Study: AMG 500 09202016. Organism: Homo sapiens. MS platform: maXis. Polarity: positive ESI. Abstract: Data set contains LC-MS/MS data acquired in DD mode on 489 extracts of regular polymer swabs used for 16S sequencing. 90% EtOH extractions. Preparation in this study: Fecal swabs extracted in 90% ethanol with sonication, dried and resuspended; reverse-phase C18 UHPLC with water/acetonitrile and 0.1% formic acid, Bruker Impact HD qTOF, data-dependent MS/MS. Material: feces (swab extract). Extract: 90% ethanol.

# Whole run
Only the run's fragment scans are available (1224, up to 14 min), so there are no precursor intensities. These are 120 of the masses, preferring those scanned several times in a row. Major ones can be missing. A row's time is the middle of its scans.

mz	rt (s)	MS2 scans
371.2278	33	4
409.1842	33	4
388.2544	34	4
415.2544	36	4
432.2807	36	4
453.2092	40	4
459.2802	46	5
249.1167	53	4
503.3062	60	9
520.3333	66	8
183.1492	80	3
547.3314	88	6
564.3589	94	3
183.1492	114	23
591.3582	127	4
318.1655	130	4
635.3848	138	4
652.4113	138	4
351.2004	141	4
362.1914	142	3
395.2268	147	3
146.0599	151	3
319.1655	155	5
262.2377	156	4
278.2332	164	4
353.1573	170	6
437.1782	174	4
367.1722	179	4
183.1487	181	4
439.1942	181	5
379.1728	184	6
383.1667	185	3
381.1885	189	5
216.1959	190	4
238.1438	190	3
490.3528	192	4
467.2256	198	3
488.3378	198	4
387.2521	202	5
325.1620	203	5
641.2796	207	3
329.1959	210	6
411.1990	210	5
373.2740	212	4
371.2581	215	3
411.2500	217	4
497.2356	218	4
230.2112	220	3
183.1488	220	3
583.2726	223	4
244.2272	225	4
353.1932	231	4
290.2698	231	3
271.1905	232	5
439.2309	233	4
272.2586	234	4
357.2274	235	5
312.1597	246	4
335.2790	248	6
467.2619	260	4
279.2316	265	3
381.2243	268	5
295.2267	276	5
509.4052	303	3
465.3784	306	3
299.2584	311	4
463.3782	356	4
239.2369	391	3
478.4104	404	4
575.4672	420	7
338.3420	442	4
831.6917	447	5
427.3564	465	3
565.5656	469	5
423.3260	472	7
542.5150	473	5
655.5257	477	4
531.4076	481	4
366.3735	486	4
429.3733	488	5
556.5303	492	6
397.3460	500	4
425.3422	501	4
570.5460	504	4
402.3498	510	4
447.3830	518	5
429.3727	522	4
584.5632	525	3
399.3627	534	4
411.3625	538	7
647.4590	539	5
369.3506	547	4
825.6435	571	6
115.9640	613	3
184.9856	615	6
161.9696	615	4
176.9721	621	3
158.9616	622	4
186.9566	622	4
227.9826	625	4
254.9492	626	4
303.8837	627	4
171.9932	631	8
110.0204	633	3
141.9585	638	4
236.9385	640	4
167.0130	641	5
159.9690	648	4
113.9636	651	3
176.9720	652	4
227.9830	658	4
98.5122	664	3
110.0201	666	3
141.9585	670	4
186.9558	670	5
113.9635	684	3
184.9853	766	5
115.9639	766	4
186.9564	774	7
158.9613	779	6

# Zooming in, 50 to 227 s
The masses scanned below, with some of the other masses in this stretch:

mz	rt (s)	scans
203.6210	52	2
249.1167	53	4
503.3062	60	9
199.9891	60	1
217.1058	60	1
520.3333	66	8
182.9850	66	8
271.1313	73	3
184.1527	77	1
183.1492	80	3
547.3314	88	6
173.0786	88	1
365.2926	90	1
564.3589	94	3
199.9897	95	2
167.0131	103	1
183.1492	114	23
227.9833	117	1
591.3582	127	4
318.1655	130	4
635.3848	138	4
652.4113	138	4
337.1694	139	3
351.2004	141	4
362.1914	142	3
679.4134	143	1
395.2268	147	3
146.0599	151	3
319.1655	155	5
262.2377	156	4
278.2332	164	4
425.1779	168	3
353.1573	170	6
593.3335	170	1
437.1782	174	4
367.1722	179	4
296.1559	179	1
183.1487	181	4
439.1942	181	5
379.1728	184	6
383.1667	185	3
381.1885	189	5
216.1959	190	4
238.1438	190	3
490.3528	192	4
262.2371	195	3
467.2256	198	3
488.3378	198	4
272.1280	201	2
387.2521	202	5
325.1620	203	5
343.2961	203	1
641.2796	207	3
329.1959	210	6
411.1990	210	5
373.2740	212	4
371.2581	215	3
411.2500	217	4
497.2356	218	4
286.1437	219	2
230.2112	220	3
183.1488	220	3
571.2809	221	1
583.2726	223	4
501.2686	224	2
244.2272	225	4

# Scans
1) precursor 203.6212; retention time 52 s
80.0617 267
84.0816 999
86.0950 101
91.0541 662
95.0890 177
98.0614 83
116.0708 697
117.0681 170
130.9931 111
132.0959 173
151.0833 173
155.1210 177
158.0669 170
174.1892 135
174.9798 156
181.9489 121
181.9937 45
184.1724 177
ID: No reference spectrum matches. Formula: undetermined.

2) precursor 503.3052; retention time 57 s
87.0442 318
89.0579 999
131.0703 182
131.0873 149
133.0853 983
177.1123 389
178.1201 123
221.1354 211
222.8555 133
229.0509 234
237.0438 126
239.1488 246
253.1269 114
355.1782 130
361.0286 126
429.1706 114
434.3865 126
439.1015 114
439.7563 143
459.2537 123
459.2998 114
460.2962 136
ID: Composition C22H47O12+; not identified further. Some main peaks are unassigned, so the spectrum may be mixed.

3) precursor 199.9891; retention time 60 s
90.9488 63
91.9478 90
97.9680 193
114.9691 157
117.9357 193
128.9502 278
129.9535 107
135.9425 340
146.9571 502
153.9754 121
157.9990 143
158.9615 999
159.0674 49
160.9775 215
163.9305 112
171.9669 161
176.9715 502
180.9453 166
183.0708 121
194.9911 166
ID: Reads as inorganic or metal-containing ion.

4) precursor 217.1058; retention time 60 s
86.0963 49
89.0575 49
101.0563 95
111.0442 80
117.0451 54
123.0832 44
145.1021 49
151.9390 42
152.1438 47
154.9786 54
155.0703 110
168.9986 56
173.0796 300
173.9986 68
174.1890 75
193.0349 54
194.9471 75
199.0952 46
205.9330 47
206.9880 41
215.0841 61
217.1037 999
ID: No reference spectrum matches. Formula: undetermined. Precursor loses H2O to 199.0952. Fragments with one fitting formula: 155.0703 C8H11O3+, 111.0442 C6H7O2+, 86.0963 C5H12N+.

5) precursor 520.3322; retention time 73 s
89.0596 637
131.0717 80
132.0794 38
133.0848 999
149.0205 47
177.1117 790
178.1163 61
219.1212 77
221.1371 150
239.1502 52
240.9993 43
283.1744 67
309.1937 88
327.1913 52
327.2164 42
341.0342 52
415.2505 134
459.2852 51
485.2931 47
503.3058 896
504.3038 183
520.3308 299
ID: Likely undecaethylene glycol, OCCOCCOCCOCCOCCOCCOCCOCCOCCOCCOCCO (C22H46O12, [M+NH4]+). This scan alone may not settle the call.
Peaks: 520.3308: C22H50NO12+ precursor; 503.3058: C22H47O12+ (NH3 lost); 485.2931: C22H45O11+ (H2O + NH3 lost); 283.1744: C12H27O7+ (piece *OCCOCCOCCOCCOCCOCCO); 221.1371: C10H21O5+ (piece *CCOCCOCCOCCOCCO); 177.1117: C8H17O4+ (piece *CCOCCOCCOCCO); 133.0848: C6H13O3+ (piece *CCOCCOCCO); 89.0596: C4H9O2+ (piece *CCOCCO)
Structure candidates for C22H46O12 [M+NH4]+, most likely first: undecaethylene glycol, OCCOCCOCCOCCOCCOCCOCCOCCOCCOCCOCCO, p=78%; not listed, p=22%

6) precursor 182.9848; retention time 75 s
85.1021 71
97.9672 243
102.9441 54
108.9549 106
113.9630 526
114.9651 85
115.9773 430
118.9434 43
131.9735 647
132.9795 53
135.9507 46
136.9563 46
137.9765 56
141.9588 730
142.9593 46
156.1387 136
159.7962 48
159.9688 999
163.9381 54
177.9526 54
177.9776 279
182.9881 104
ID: Reads as inorganic or metal-containing ion.

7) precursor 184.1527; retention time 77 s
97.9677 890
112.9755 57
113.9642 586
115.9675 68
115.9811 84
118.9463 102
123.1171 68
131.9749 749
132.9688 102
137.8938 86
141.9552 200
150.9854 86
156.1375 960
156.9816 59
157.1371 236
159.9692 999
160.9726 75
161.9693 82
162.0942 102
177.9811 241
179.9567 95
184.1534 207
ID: Composition C10H19N2O+; not identified further. The selected precursor is its M+1 isotope peak.

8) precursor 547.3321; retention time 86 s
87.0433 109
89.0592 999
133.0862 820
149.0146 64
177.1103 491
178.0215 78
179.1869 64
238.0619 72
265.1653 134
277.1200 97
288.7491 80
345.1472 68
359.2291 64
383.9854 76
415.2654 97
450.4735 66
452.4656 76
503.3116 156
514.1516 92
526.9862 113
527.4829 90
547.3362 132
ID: Likely dodecaethylene glycol, OCCOCCOCCOCCOCCOCCOCCOCCOCCOCCOCCOCCO (C24H50O13, [M+H]+). Likely class: Organooxygen compounds.
Peaks: 547.3362: C24H51O13+ precursor; 133.0862: C6H13O3+ (piece *CCOCCOCCO); 89.0592: C4H9O2+ (piece *CCOCCO); 87.0433: C4H7O2+
Structure candidates for C24H50O13 [M+H]+, most likely first: dodecaethylene glycol, OCCOCCOCCOCCOCCOCCOCCOCCOCCOCCOCCOCCO, p=82%; not listed, p=18%

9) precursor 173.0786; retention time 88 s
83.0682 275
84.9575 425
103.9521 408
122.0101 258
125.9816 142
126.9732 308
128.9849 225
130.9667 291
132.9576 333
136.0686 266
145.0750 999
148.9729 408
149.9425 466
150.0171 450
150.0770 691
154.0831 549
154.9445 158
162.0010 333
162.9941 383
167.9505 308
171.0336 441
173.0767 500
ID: Best ion formula, uncertain: C6H14NaO4+. This ion alone may not settle the call. Some main peaks are unassigned, so the spectrum may be mixed.

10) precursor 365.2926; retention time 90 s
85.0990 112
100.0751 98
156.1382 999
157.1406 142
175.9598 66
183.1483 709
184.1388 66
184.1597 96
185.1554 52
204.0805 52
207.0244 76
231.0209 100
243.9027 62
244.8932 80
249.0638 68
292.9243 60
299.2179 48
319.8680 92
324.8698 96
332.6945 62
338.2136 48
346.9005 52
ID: Best ion formula, uncertain: C20H37N4O2+. This scan alone may not settle the call.
Peaks: 183.1483: C10H19N2O+; 156.1382: C9H18NO+; 100.0751: C5H10NO+

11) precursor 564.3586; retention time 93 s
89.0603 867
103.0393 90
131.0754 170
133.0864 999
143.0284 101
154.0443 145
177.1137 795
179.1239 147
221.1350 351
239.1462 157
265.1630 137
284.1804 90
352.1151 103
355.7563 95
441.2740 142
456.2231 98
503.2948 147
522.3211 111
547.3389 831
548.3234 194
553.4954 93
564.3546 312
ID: Composition C24H54NO13+; not identified further. This scan alone may not settle the call.
Peaks: 564.3546: C24H54NO13+ precursor; 265.1630: C12H25O6+; 177.1137: C11H15NO+•; 133.0864: C6H13O3+; 103.0393: C4H7O3+; 89.0603: C4H9O2+

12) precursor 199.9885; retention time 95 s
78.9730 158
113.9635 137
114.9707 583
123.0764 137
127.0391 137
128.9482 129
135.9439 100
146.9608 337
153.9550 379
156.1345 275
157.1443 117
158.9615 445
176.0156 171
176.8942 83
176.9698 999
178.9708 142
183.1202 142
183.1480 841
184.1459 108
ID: Reads as inorganic or metal-containing ion.

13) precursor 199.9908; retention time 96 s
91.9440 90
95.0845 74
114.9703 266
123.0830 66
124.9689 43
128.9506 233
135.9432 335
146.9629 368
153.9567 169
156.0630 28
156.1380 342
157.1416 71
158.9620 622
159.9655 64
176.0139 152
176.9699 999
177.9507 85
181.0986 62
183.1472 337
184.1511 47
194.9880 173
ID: Reads as inorganic or metal-containing ion.

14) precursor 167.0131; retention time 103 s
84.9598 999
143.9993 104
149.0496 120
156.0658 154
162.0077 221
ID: Reads as calcium adduct ion (CaC5H7N2O2+). This scan alone may not settle the call.

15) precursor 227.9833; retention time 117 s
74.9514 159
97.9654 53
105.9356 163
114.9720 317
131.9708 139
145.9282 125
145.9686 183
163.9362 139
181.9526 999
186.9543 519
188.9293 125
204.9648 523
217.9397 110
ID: Reads as inorganic or metal-containing ion.

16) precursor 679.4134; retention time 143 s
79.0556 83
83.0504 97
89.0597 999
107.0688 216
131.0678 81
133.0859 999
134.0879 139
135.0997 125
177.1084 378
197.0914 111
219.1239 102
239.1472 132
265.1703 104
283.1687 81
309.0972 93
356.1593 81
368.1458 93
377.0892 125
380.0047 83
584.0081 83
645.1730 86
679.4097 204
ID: Likely HO-PEG15-OH, OCCOCCOCCOCCOCCOCCOCCOCCOCCOCCOCCOCCOCCOCCOCCO (C30H62O16, [M+H]+). This scan alone may not settle the call.
Peaks: 679.4097: C30H63O16+ precursor; 309.0972: C15H17O7+; 283.1687: C19H23O2+; 133.0859: C6H13O3+ (piece *CCOCCOCCO); 89.0597: C4H9O2+ (piece *CCOCCO)
Structure candidates for C30H62O16 [M+H]+, most likely first: HO-PEG15-OH, OCCOCCOCCOCCOCCOCCOCCOCCOCCOCCOCCOCCOCCOCCOCCO, p=77%; not listed, p=23%

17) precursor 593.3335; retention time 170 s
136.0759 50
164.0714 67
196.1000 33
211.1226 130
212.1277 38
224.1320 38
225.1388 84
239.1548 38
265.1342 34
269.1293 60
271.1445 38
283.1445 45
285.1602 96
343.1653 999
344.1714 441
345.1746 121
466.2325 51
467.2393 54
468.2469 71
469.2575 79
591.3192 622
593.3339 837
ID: Ion C33H45N4O6+, likely [M+H]+ of C33H44N4O6; structure open. Likely class: Tetrapyrroles and derivatives.
Peaks: 593.3339: C33H45N4O6+ precursor; 469.2575: C28H37O6+; 468.2469: C26H34N3O5+; 466.2325: C26H32N3O5+; 343.1653: C19H23N2O4+; 285.1602: C17H21N2O2+; 283.1445: C17H19N2O2+; 225.1388: C15H17N2+; 211.1226: C14H15N2+; 136.0759: C8H10NO+
Structure candidates for C33H44N4O6 [M+H]+, most likely first: CCC1=C(C)C(=O)NC1CC1=NC(=Cc2[nH]c(CC3NC(=O)C(CC)C3C)c(C)c2CCC(=O)O)C(CCC(=O)O)=C1C (in silico), p=12%; CCC=C(C)C(Cc1[nH]c(C=C2N=C(CC3NC(=O)C(C)=C3CC)C(C)=C2CCC(=O)O)c(CCC(=O)O)c1C)NC=O, p=4%; not listed, p=84%

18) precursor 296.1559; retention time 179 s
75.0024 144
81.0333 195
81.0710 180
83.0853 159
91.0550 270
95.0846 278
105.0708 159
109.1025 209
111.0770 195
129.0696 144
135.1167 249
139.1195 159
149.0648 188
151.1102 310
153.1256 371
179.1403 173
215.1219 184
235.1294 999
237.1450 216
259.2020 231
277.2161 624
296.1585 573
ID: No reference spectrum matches. Formula: undetermined. Fragments with one fitting formula: 83.0853 C6H11+, 81.0333 C5H5O+.

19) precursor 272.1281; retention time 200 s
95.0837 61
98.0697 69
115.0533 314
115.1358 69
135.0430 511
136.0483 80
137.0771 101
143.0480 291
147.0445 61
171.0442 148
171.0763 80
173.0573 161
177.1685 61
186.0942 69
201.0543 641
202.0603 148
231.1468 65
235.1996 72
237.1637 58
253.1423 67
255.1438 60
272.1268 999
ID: Composition C16H18NO3+; not identified further. This scan alone may not settle the call.
Peaks: 272.1268: C16H18NO3+ precursor; 201.0543: C12H9O3+ (C4H9N lost); 171.0442: C11H7O2+; 147.0445: C9H7O2+; 143.0480: C10H7O+; 135.0430: C8H7O2+; 115.0533: C9H7+

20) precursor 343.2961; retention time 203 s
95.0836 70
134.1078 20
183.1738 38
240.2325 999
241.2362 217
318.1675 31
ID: Composition C19H39N2O3+; not identified further. Likely class: Carboxylic acids and derivatives. This scan alone may not settle the call.
Peaks: 240.2325: C15H30NO+

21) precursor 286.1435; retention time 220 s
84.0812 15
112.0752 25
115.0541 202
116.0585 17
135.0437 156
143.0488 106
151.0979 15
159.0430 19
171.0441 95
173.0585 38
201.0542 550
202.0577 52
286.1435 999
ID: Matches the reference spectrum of Piperine. Formula C17H19NO3, ion [M+H]+, structure O=C(C=CC=Cc1ccc2c(c1)OCO2)N1CCCCC1. Class: Alkaloids and derivatives.
Peaks: 286.1435: C17H20NO3+ precursor; 201.0542: C12H9O3+ (piece *C(=O)C=CC=Cc1ccc2c(c1)OCO2); 173.0585: C11H9O2+ (piece *C=CC=Cc1ccc2c(c1)OCO2); 171.0441: C11H7O2+; 159.0430: C10H7O2+; 143.0488: C10H7O+; 135.0437: C8H7O2+; 115.0541: C9H7+; 112.0752: C6H10NO+ (piece *C(=O)N1CCCCC1)

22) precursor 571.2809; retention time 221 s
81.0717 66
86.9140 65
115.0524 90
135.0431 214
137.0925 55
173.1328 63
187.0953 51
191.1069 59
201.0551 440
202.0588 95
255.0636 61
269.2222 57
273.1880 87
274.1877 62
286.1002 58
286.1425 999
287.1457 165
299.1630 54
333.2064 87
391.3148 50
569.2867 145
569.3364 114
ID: Appears at about the same time as scan 21, and the two masses fit one molecule, C17H19NO3, as [M+H]+ there and [2M+H]+ here. So this ion is probably C34H39N2O6+.
Peaks: 333.2064: C20H29O4+; 299.1630: C19H23O3+; 286.1425: C17H20NO3+; 269.2222: C15H29N2O2+; 255.0636: C15H11O4+; 201.0551: C12H9O3+; 191.1069: C12H15O2+; 187.0953: C9H15O4+; 173.1328: C13H17+; 137.0925: C4H13N2O3+; 135.0431: C8H7O2+

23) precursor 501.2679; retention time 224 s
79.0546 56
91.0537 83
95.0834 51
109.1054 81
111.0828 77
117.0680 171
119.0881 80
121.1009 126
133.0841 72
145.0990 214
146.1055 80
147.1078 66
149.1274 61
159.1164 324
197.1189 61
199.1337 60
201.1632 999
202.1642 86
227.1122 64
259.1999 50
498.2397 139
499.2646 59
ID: Best ion formula, uncertain: C25H41O10+.
Peaks: 227.1122: C8H19O7+; 201.1632: C15H21+; 159.1164: C12H15+; 121.1009: C9H13+; 91.0537: C7H7+; 79.0546: C6H7+

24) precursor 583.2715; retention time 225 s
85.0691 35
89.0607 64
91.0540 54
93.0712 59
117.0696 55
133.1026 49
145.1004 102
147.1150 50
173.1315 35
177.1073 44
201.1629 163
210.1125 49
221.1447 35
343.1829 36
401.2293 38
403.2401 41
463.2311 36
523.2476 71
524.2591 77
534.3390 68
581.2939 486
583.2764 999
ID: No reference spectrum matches. Formula: undetermined. Fragments with one fitting formula: 173.1315 C13H17+, 145.1004 C11H13+, 117.0696 C9H9+, 91.0540 C7H7+.

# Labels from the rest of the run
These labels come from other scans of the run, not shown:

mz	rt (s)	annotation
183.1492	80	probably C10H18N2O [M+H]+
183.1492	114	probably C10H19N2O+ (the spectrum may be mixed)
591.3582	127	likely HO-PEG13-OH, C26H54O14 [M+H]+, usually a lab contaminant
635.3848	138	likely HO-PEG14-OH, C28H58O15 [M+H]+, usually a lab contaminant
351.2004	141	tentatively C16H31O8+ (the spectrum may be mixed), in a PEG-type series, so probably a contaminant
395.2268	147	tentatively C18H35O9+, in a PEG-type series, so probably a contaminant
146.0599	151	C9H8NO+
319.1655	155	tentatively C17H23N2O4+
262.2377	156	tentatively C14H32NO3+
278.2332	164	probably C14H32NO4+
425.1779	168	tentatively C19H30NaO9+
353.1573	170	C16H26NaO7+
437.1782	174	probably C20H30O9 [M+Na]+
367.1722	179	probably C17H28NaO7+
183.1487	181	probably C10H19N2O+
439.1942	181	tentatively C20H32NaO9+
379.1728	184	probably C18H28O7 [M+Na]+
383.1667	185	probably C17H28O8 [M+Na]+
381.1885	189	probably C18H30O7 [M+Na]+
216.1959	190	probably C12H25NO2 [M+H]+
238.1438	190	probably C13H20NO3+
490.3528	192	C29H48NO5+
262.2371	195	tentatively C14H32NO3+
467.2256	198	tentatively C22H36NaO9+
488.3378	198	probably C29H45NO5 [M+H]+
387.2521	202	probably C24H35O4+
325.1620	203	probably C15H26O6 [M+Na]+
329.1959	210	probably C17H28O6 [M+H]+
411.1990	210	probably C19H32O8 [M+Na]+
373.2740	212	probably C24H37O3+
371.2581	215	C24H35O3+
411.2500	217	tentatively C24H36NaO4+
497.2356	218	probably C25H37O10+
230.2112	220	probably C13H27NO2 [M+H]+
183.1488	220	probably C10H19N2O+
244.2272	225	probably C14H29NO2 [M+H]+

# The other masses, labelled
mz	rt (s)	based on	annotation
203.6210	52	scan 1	unassigned
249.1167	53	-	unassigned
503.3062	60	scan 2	probably C22H47O12+ (the spectrum may be mixed)
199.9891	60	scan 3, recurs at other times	probably an inorganic or metal-containing ion (perhaps background, or a peak's tail)
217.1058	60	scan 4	unassigned
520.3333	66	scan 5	likely undecaethylene glycol, C22H46O12 [M+NH4]+, usually a lab contaminant
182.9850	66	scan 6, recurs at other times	probably an inorganic or metal-containing ion (perhaps background, or a peak's tail)
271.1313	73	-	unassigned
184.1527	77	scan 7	perhaps an isotope peak of C10H19N2O+
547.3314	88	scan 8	likely dodecaethylene glycol, C24H50O13 [M+H]+, usually a lab contaminant
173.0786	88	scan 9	tentatively C6H14NaO4+ (the spectrum may be mixed)
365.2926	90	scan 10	tentatively C20H37N4O2+
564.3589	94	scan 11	probably C24H54NO13+
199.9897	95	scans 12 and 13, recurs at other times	probably an inorganic or metal-containing ion (perhaps background, or a peak's tail)
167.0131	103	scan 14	probably a calcium adduct ion
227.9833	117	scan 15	probably an inorganic or metal-containing ion
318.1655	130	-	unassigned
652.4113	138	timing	probably [M+NH4]+ of the molecule that gives 635.3848 (likely HO-PEG14-OH), usually a lab contaminant
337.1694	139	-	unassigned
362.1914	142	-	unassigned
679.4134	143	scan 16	likely HO-PEG15-OH, C30H62O16 [M+H]+, usually a lab contaminant
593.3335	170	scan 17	probably C33H44N4O6 [M+H]+
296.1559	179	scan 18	unassigned
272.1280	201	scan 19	probably C16H18NO3+
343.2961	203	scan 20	probably C19H39N2O3+
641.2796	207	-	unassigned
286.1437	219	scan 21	putatively Piperine, C17H19NO3 [M+H]+
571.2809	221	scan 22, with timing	probably [2M+H]+ of the molecule that gives 286.1437 (putatively Piperine)
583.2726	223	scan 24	unassigned
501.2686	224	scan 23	tentatively C25H41O10+

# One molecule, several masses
- At 138 s, 2 masses probably come from one molecule, likely HO-PEG14-OH (C28H58O15), usually a lab contaminant: 635.3848 [M+H]+ and 652.4113 [M+NH4]+.
- At 219 s, 2 masses probably come from one molecule, putatively Piperine (C17H19NO3): 286.1437 [M+H]+ and 571.2809 [2M+H]+.